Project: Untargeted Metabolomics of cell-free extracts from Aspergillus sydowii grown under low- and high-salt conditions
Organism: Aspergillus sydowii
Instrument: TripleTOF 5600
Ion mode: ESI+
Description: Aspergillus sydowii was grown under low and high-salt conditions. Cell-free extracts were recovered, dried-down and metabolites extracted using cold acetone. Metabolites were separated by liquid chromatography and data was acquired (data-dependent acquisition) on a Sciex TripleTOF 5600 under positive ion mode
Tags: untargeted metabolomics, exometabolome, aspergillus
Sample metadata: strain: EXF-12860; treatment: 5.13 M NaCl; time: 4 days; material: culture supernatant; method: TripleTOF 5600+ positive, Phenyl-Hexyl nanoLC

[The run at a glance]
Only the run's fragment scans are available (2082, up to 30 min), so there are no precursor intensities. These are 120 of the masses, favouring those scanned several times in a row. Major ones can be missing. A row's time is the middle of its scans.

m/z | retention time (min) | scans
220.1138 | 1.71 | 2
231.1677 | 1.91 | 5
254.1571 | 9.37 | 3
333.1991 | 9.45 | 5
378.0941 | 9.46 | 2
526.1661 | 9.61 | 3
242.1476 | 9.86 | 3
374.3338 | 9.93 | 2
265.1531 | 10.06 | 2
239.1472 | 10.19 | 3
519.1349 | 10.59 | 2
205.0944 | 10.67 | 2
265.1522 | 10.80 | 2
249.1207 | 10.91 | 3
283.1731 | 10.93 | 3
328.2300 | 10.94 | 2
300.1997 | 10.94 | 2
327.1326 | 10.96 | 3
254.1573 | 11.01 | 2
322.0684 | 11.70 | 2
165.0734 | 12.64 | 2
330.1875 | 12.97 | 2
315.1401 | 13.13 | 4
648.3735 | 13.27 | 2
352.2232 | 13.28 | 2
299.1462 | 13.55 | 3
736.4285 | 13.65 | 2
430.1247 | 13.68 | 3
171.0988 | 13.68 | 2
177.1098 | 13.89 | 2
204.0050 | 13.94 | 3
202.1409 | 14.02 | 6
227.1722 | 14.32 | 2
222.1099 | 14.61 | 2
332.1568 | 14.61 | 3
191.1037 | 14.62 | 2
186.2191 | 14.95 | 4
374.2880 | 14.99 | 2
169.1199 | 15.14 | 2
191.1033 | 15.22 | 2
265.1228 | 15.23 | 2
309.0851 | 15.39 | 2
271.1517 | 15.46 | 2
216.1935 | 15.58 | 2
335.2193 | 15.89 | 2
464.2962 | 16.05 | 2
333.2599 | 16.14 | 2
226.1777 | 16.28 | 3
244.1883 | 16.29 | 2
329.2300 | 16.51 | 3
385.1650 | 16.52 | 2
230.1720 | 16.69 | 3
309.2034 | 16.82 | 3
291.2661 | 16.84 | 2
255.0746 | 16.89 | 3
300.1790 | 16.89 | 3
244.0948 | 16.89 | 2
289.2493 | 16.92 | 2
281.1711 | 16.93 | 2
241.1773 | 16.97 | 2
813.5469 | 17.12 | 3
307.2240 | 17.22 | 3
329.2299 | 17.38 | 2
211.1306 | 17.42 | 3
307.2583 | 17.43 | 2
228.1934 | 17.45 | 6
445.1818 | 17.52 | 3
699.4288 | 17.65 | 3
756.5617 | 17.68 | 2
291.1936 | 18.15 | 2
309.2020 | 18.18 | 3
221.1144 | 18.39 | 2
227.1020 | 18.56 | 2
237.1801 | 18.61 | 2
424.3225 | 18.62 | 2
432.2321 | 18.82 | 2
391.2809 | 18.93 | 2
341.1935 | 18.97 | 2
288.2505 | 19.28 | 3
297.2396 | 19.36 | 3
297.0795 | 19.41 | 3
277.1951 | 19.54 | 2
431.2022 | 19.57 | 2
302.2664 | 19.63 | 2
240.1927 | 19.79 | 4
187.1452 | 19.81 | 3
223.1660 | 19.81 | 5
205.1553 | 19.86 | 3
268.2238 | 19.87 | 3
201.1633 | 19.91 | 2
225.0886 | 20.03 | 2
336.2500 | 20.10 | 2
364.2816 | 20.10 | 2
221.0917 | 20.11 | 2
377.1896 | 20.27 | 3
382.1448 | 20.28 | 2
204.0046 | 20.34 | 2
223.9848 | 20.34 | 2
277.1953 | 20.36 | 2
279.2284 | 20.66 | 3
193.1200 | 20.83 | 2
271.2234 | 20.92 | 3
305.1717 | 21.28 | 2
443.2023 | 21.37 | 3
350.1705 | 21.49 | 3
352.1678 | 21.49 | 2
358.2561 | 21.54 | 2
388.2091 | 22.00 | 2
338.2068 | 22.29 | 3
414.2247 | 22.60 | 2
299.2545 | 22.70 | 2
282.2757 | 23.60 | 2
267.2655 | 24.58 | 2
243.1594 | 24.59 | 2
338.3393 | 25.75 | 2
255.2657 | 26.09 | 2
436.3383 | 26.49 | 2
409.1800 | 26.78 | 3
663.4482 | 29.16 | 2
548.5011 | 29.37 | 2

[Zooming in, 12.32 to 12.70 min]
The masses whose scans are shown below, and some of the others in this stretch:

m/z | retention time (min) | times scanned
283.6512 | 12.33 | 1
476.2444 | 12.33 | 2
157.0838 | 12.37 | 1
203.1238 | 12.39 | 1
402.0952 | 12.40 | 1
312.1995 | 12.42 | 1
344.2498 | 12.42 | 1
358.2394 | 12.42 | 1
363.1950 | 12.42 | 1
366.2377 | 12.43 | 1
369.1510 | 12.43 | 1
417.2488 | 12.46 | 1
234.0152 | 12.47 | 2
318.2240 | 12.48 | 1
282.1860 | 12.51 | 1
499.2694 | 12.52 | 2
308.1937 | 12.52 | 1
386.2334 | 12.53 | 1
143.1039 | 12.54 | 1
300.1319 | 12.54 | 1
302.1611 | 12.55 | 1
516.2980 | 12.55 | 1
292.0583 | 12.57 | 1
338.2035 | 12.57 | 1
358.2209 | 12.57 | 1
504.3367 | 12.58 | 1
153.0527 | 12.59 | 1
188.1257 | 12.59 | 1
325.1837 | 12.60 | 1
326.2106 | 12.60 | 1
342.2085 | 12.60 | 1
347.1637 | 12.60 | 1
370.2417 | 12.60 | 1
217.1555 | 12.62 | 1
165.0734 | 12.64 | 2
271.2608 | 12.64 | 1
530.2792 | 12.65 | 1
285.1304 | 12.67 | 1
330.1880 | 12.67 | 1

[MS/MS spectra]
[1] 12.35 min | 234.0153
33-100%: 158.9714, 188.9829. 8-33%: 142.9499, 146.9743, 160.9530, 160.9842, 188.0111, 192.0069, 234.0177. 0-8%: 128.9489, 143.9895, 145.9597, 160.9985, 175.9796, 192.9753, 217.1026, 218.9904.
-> Likely inorganic or metal-containing ion. Estimated probability 0.80.

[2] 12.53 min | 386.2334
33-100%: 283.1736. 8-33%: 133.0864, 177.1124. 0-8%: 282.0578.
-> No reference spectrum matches. Formula candidates: C20H36NO4S+, score 0.67; C16H36NO9+, score 0.09. The first would be C20H35NO4S as [M+H]+. Fragments with one fitting formula: 133.0864 C6H13O3+.

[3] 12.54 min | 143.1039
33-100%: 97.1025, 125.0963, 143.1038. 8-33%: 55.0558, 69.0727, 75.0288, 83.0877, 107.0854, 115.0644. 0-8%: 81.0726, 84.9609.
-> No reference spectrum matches. Formula: undetermined.

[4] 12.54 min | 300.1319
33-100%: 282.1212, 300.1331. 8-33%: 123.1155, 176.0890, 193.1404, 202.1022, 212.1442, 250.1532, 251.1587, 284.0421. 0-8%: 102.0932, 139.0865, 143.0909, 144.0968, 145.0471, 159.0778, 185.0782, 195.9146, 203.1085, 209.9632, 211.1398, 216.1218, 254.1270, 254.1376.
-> C16H18N3O3+; most likely C16H17N3O3 as [M+H]+. No structure assigned.

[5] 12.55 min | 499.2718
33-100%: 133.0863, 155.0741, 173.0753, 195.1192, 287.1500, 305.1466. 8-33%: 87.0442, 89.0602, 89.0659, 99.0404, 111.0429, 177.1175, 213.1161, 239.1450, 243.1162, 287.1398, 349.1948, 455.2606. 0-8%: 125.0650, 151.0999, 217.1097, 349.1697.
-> Best ion formula, uncertain: C22H43O12+. A better scan would help confirm this.

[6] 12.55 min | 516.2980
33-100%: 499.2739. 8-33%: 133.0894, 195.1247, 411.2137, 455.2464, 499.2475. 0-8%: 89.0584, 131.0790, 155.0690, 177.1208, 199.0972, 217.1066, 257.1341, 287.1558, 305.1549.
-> Tentatively OCCOCCOCCOCCOC1COC2C(OCCOCCOCCOCCO)COC12 (C22H42O12, [M+NH4]+). Estimated probability 0.56.
Annotated peaks:
- 499.2739 C22H43O12+ loss of NH3
- 455.2464 C20H39O11+ loss of C2H7NO
- 217.1066 C10H17O5+
- 199.0972 C10H15O4+
- 195.1247 C11H17NO2+•
- 155.0690 C8H11O3+
Possible structures for C22H42O12 [M+NH4]+ (probability):
- OCCOCCOCCOCCOC1COC2C(OCCOCCOCCOCCO)COC12 (0.56)
- O=C(CCCCC(=O)OCCOCCOCCOCCO)OCCOCCOCCOCCO (0.07)
- not listed (0.37)

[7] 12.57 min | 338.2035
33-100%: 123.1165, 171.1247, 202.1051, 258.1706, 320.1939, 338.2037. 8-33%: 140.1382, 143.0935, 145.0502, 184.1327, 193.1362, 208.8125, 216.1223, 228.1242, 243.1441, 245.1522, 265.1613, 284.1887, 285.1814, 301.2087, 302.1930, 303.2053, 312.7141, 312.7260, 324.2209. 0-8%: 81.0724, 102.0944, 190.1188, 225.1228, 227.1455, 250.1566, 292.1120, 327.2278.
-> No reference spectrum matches. Formula: undetermined. Precursor loses H2O to 320.1939. Fragments with one fitting formula: 123.1165 C9H15+.

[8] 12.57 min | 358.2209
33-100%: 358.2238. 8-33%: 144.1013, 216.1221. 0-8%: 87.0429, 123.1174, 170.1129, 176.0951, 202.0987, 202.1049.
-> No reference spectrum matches. Formula candidates: C18H32NO6+, score 0.29. Fragments with one fitting formula: 123.1174 C9H15+.

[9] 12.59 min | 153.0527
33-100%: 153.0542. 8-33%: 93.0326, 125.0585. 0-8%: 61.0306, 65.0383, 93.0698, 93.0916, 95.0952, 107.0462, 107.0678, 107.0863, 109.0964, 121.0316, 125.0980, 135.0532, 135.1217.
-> Tentatively Vanillin, COc1cc(C=O)ccc1O (C8H8O3, [M+H]+). A better scan would help confirm this. Estimated probability 0.62.
Annotated peaks:
- 153.0542 C8H9O3+ (precursor)
- 125.0585 C7H9O2+ loss of CO
- 93.0326 C6H5O+ loss of C2H4O2
- 65.0383 C5H5+ loss of C3H4O3
Possible structures for C8H8O3 [M+H]+ (probability):
- Vanillin, COc1cc(C=O)ccc1O (0.62)
- not listed (0.38)

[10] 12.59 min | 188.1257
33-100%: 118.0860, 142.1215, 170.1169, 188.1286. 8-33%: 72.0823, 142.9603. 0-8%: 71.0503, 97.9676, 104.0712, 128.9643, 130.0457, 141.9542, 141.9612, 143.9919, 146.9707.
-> C9H18NO3+; most likely C9H17NO3 as [M+H]+. No structure assigned. Estimated probability 0.91. Likely class: Carboxylic acids and derivatives. A better scan would help confirm this.
Annotated peaks:
- 188.1286 C9H18NO3+ (precursor)
- 170.1169 C9H16NO2+ loss of H2O
- 142.1215 C8H16NO+ loss of CH2O2
- 118.0860 C5H12NO2+ loss of C4H6O
- 104.0712 C4H10NO2+ loss of C5H8O

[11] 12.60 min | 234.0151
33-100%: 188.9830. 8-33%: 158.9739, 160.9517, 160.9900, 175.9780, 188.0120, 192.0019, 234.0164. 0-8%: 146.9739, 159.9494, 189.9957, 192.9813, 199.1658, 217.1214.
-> Likely inorganic or metal-containing ion. Estimated probability 0.80.

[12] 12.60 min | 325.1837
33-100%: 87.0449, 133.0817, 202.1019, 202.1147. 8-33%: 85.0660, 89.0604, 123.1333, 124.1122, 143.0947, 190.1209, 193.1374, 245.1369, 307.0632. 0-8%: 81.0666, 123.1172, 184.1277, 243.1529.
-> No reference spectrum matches. Formula: undetermined. Fragments with one fitting formula: 124.1122 C8H14N+, 89.0604 C4H9O2+, 87.0449 C4H7O2+.

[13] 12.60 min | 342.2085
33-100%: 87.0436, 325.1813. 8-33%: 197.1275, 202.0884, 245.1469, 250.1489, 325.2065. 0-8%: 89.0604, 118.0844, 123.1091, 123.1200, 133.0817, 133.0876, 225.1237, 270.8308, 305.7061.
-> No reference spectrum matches. Formula candidates: C18H32NO3S+, score 0.15. Fragments with one fitting formula: 89.0604 C4H9O2+, 87.0436 C4H7O2+.

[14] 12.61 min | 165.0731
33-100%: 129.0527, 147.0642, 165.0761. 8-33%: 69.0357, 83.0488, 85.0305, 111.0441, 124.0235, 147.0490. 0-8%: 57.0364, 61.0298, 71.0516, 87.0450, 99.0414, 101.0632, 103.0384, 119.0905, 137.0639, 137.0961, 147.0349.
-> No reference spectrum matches. Formula: undetermined. Precursor loses H2O to 147.0642, 2 H2O to 129.0527.

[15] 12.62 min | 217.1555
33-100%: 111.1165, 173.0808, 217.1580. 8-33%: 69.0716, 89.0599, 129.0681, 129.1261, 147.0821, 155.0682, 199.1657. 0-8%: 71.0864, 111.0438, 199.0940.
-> Best ion formula, uncertain: C15H21O+. The call may need more than this one scan.

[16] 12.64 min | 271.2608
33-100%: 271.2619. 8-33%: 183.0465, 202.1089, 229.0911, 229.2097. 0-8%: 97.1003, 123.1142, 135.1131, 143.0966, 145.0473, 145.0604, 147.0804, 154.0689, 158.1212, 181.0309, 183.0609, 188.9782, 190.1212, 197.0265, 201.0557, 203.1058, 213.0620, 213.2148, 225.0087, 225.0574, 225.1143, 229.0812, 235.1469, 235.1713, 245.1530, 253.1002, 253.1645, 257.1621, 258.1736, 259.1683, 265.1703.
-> Best ion formula, uncertain: C17H35O2+.

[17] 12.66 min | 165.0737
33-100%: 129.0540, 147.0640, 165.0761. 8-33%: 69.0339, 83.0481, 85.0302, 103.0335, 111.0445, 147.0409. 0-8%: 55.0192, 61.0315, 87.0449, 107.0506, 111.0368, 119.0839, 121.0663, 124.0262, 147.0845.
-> C6H13O5+; most likely C6H12O5 as [M+H]+. No structure assigned. Estimated probability 0.82.
Annotated peaks:
- 165.0761 C6H13O5+ (precursor)
- 147.0640 C6H11O4+ loss of H2O
- 129.0540 C6H9O3+ loss of 2 H2O
- 111.0445 C6H7O2+ loss of 3 H2O
- 87.0449 C4H7O2+ loss of C2H6O3
- 83.0481 C5H7O+
- 69.0339 C4H5O+

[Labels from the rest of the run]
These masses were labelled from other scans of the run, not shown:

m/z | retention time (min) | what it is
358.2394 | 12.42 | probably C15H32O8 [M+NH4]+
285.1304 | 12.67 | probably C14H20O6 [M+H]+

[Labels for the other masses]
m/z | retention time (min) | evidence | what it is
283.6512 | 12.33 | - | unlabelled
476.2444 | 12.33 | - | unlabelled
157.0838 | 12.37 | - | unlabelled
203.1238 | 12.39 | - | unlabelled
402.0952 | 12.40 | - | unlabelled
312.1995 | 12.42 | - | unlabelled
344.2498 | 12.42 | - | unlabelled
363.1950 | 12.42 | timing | probably [M+Na]+ of the molecule that gives 358.2394 (C15H32O8)
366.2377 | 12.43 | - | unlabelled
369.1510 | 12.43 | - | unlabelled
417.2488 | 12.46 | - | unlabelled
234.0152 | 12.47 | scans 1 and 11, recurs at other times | probably an inorganic or metal-containing ion (perhaps background, or a peak's tail)
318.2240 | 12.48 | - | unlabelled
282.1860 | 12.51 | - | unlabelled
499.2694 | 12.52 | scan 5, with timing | probably [M+H]+ of the molecule that gives 516.2980 (tentatively OCCOCCOCCOCCOC1COC2C(OCCOCCOCCOCCO)COC12), usually a lab contaminant
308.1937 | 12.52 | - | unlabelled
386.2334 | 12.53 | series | probably a PEG-type polymer or detergent, one of a series with steps of C2H4O
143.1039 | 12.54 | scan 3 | unlabelled
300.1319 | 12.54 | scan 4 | probably C16H17N3O3 [M+H]+
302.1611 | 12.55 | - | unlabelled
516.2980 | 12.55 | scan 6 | tentatively OCCOCCOCCOCCOC1COC2C(OCCOCCOCCOCCO)COC12, C22H42O12 [M+NH4]+, usually a lab contaminant
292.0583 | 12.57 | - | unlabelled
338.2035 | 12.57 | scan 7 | unlabelled
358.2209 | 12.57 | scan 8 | unlabelled
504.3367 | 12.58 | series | probably a PEG-type polymer or detergent, one of a series with steps of C2H4O
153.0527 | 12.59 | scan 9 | tentatively Vanillin, C8H8O3 [M+H]+
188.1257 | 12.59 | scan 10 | probably C9H17NO3 [M+H]+
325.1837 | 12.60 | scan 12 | unlabelled
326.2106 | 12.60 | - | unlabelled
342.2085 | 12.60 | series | probably a PEG-type polymer or detergent, one of a series with steps of C2H4O
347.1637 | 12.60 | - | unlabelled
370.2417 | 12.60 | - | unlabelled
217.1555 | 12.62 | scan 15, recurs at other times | tentatively C15H21O+ (perhaps background, or a peak's tail)
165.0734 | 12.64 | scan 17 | probably C6H12O5 [M+H]+
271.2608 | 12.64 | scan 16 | tentatively C17H35O2+
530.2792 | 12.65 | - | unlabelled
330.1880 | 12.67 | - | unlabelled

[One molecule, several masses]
- At 12.42 min, 2 masses probably come from one molecule, C15H32O8: 358.2394 [M+NH4]+ and 363.1950 [M+Na]+.
- At 12.55 min, 2 masses probably come from one molecule, tentatively OCCOCCOCCOCCOC1COC2C(OCCOCCOCCOCCO)COC12 (C22H42O12), usually a lab contaminant: 516.2980 [M+NH4]+ and 499.2694 [M+H]+.